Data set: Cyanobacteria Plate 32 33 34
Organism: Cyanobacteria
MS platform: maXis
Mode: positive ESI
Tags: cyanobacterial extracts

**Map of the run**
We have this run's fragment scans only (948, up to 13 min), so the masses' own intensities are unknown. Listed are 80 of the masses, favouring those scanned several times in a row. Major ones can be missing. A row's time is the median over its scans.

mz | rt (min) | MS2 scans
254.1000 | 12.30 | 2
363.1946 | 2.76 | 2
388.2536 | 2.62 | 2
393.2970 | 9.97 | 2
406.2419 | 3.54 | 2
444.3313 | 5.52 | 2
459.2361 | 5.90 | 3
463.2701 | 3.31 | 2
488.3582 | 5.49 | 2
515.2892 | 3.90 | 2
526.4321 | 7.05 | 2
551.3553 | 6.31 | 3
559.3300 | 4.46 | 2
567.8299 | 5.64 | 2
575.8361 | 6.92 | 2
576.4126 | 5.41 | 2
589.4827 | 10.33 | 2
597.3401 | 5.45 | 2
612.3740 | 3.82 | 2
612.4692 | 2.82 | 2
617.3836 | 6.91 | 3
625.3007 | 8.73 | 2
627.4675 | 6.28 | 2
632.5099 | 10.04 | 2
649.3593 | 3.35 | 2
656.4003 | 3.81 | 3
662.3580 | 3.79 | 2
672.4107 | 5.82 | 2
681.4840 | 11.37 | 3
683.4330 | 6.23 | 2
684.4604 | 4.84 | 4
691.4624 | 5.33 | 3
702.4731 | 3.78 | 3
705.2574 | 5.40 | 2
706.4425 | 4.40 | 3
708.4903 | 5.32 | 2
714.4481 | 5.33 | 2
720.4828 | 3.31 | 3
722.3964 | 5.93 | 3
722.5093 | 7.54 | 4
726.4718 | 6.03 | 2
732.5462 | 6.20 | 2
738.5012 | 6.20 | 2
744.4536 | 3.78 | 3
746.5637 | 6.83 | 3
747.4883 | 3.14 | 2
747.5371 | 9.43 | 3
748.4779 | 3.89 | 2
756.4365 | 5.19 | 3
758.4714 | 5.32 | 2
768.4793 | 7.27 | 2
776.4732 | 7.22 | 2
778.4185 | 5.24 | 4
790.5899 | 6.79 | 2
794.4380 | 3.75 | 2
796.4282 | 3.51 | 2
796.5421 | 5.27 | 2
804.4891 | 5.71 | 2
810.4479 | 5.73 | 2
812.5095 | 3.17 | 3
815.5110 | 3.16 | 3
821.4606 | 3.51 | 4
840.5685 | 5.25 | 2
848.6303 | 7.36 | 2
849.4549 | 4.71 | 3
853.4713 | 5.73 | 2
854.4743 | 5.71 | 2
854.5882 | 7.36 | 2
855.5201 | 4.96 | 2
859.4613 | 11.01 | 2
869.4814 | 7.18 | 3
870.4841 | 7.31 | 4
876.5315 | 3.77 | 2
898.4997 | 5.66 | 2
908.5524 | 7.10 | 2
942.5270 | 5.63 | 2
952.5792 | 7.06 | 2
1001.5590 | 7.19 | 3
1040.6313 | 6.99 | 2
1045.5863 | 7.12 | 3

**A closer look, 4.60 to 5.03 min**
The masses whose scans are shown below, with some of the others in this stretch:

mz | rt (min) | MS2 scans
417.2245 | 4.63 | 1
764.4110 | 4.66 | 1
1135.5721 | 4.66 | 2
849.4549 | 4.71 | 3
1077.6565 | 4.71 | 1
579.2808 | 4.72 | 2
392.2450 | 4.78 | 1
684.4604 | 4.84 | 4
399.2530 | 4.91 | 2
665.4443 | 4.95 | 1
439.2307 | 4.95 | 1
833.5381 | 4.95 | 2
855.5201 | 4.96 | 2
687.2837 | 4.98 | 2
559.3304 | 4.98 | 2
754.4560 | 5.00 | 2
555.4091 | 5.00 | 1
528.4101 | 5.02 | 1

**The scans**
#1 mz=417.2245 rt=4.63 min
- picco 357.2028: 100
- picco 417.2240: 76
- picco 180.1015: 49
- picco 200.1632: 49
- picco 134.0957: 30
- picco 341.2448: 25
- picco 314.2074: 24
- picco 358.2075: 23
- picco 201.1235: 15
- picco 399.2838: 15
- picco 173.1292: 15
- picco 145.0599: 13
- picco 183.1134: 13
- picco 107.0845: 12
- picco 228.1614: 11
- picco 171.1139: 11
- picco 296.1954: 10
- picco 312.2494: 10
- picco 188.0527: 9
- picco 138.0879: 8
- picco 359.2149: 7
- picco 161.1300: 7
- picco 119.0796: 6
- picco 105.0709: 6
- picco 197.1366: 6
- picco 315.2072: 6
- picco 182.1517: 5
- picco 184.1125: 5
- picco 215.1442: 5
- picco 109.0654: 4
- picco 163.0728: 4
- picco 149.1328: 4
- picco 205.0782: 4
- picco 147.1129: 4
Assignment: Ion formula probably C22H34NaO6+.
Assigned peaks:
  m/z 417.2240 C22H34NaO6+ precursor
  m/z 357.2028 C20H30NaO4+ (C2H4O2 lost)
  m/z 215.1442 C15H19O+
  m/z 201.1235 C12H18NaO+
  m/z 163.0728 C8H12NaO2+
  m/z 149.1328 C11H17+
  m/z 109.0654 C7H9O+
  m/z 107.0845 C8H11+
  m/z 105.0709 C8H9+

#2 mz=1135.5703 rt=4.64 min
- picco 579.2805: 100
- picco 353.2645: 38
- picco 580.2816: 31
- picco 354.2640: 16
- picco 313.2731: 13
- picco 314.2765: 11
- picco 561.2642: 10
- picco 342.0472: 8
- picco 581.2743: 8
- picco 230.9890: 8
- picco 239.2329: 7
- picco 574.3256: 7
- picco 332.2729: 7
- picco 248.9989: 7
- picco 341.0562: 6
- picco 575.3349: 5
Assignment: Ion formula probably C50H96NaO22S2+. Much of the strong signal is not assigned to this ion.

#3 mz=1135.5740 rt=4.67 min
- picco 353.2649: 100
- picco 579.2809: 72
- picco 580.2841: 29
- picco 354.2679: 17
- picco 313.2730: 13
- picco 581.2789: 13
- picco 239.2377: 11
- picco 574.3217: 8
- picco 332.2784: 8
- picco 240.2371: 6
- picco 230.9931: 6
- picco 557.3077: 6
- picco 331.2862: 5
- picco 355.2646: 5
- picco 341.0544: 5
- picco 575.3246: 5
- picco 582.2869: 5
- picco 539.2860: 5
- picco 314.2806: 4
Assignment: Ion formula probably C50H96NaO22S2+. Much of the strong signal is not assigned to this ion.

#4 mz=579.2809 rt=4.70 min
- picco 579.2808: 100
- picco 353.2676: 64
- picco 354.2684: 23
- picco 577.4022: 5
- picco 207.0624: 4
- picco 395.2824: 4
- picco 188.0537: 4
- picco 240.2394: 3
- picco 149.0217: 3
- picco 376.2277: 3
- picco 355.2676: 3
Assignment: Probably SQMG 16:0, C25H48O11S, as [M+Na]+.
Assigned peaks:
  m/z 579.2808 C25H48NaO11S+ precursor
  m/z 395.2824 C20H43O5S+
  m/z 355.2676 C21H39O2S+

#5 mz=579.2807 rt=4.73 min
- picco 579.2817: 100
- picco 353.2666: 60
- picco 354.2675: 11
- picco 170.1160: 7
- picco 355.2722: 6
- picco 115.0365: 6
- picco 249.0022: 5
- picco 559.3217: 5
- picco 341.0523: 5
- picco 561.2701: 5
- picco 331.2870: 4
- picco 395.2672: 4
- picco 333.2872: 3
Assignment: Probably SQMG 16:0, C25H48O11S, as [M+Na]+.
Assigned peaks:
  m/z 579.2817 C25H48NaO11S+ precursor
  m/z 561.2701 C25H46NaO10S+ (H2O lost)
  m/z 115.0365 C3H8NaO3+

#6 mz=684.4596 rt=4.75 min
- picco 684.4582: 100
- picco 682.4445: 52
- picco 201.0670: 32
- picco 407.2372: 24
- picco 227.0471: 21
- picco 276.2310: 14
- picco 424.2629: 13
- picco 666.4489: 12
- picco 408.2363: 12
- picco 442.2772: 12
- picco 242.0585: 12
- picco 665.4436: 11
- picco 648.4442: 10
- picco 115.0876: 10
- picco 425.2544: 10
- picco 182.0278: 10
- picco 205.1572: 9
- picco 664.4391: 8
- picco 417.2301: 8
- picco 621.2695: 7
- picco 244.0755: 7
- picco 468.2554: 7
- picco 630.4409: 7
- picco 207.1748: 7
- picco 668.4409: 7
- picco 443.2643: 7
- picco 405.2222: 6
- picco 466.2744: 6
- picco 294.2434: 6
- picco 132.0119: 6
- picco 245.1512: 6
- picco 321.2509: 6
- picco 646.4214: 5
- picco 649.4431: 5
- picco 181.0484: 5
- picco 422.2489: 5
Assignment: Losses from the precursor: H2O to 666.4489. Fragments with one fitting formula: 115.0876 C5H11N2O+. No confident formula. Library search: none.

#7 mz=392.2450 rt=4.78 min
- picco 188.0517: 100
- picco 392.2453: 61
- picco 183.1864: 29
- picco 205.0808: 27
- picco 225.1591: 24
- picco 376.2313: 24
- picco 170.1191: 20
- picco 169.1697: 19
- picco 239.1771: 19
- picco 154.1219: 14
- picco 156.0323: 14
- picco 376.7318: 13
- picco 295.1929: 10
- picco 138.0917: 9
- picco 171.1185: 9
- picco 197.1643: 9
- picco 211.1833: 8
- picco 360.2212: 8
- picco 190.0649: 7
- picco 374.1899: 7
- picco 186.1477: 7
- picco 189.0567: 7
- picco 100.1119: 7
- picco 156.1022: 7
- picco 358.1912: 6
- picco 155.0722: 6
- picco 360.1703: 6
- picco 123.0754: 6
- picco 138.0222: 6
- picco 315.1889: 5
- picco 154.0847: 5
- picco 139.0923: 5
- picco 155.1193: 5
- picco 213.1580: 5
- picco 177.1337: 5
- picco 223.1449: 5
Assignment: Fragments with one fitting formula: 169.1697 C10H21N2+, 156.1022 C8H14NO2+, 138.0917 C8H12NO+, 100.1119 C6H14N+. No confident formula. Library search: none.

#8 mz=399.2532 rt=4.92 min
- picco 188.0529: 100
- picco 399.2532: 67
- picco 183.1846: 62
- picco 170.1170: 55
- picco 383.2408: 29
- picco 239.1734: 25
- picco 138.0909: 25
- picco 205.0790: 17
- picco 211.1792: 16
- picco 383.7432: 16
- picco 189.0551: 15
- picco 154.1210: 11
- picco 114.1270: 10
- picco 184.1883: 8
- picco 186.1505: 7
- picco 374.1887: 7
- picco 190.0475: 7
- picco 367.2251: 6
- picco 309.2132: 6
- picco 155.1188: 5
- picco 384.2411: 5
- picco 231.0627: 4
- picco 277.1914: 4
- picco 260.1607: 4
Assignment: Fragments with one fitting formula: 155.1188 C8H15N2O+, 114.1270 C7H16N+. No confident formula. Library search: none.

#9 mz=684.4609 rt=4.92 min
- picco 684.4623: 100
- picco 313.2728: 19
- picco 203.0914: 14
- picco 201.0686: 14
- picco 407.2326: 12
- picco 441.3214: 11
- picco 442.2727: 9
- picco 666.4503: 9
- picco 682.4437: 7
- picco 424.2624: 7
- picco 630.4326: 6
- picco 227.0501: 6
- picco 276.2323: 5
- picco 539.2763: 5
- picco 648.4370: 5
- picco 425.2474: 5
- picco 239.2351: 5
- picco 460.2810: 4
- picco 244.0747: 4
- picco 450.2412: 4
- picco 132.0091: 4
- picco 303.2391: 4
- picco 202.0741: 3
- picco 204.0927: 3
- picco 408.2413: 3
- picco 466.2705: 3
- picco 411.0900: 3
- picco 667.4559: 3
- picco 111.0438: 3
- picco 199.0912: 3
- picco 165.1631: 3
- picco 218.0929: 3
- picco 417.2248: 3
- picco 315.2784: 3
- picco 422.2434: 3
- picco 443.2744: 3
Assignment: Losses from the precursor: H2O to 666.4503, 2 H2O to 648.4370. Fragments with one fitting formula: 165.1631 C12H21+. No confident formula. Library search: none.

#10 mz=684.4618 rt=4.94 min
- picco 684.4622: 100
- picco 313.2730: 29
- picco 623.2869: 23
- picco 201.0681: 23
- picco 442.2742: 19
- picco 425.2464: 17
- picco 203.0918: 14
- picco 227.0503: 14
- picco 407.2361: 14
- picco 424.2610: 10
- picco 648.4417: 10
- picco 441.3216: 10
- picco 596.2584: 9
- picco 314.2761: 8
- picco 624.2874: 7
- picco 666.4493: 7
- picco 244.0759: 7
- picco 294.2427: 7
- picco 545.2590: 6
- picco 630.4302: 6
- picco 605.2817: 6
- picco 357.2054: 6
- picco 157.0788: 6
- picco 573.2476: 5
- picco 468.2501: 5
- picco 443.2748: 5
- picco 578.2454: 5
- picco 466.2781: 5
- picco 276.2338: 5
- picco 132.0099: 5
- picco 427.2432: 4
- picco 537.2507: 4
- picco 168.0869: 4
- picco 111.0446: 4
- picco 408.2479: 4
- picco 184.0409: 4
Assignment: Losses from the precursor: H2O to 666.4493, 2 H2O to 648.4417, 3 H2O to 630.4302. Fragments with one fitting formula: 111.0446 C6H7O2+. No confident formula. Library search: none.

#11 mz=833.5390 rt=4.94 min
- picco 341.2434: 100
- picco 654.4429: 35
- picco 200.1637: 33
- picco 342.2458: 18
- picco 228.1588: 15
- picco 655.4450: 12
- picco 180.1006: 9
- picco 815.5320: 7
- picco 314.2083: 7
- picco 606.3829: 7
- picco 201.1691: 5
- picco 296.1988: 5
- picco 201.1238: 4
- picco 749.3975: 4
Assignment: C43H73N6O10+; most likely C43H72N6O10 as [M+H]+. No structure assigned. Class: Carboxylic acids and derivatives.
Assigned peaks:
  m/z 815.5320 C43H71N6O9+ (H2O lost)
  m/z 314.2083 C15H28N3O4+
  m/z 228.1588 C12H22NO3+
  m/z 201.1238 C9H17N2O3+
  m/z 200.1637 C11H22NO2+

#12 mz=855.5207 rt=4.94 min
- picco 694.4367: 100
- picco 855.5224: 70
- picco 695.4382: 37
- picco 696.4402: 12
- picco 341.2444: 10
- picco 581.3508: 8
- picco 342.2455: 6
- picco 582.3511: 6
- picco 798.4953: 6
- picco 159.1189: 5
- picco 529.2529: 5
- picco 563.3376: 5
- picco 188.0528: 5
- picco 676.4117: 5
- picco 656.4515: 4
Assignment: Comes out with scan 11, and together they fit one molecule, C43H72N6O10, as [M+H]+ there and [M+Na]+ here. The ion is then C43H72N6NaO10+.
Assigned peaks:
  m/z 855.5224 C43H72N6NaO10+ precursor
  m/z 342.2455 C14H33N5NaO3+
  m/z 188.0528 C5H11NNaO5+

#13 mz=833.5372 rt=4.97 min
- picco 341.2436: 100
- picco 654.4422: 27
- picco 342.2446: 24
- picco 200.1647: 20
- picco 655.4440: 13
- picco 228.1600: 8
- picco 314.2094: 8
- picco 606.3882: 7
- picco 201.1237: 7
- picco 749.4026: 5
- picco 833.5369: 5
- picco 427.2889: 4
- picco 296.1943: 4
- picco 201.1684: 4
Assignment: C43H73N6O10+; most likely C43H72N6O10 as [M+H]+. No structure assigned.
Assigned peaks:
  m/z 833.5369 C43H73N6O10+ precursor
  m/z 654.4422 C33H60N5O8+
  m/z 606.3882 C31H52N5O7+
  m/z 228.1600 C12H22NO3+
  m/z 201.1237 C9H17N2O3+
  m/z 200.1647 C11H22NO2+

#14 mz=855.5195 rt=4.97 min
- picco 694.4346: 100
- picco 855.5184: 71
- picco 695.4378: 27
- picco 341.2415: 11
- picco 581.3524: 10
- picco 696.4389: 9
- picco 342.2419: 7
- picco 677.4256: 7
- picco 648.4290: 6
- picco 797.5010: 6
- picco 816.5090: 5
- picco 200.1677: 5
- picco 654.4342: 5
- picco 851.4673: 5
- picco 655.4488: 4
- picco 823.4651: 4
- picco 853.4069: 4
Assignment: Comes out with scan 11, and together they fit one molecule, C43H72N6O10, as [M+H]+ there and [M+Na]+ here. The ion is then C43H72N6NaO10+.
Assigned peaks:
  m/z 855.5184 C43H72N6NaO10+ precursor
  m/z 797.5010 C42H70N4NaO9+ (CH2N2O lost)

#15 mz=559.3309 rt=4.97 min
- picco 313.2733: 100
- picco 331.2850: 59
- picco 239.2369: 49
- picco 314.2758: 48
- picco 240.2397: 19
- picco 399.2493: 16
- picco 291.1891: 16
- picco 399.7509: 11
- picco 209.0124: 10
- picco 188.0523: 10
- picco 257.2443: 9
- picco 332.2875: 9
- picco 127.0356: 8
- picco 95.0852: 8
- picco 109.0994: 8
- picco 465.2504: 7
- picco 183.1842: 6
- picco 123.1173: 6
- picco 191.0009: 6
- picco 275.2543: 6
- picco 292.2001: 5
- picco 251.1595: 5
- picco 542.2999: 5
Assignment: Fragments with one fitting formula: 123.1173 C9H15+, 95.0852 C7H11+. No confident formula. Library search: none.

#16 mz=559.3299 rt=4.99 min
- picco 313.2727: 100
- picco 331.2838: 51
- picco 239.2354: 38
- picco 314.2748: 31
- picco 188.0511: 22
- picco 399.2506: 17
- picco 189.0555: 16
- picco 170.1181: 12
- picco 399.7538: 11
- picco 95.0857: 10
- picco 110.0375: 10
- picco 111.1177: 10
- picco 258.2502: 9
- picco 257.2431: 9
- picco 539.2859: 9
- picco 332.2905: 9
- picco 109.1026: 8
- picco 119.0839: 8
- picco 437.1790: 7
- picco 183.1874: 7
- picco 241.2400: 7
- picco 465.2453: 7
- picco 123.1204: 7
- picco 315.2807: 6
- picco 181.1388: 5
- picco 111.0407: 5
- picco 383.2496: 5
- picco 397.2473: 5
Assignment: Fragments with one fitting formula: 170.1181 C9H16NO2+, 111.1177 C8H15+, 95.0857 C7H11+. No confident formula. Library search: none.

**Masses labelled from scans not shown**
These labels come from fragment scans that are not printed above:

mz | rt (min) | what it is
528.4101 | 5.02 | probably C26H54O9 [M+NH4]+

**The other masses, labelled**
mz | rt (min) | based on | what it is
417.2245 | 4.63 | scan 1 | tentatively C22H34NaO6+
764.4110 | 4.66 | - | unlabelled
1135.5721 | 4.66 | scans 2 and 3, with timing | probably [2M+Na]+ of the molecule that gives 579.2808 (likely SQMG 16:0)
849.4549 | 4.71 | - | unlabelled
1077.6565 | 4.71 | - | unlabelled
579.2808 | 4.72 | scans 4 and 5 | likely SQMG 16:0, C25H48O11S [M+Na]+
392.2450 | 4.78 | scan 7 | unlabelled
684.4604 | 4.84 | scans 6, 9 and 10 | unlabelled
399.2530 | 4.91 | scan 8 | unlabelled
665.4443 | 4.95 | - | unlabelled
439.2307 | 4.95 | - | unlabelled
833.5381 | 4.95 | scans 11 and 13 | probably C43H72N6O10 [M+H]+
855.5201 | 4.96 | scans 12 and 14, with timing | probably [M+Na]+ of the molecule that gives 833.5381 (C43H72N6O10)
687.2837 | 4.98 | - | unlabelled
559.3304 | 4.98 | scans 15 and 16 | unlabelled
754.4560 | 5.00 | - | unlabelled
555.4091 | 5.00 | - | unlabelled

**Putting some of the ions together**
- At 4.72 min, 2 masses probably come from one molecule, likely SQMG 16:0 (C25H48O11S): 579.2808 [M+Na]+ and 1135.5721 [2M+Na]+.
- At 4.95 min, 2 masses probably come from one molecule, C43H72N6O10: 833.5381 [M+H]+ and 855.5201 [M+Na]+.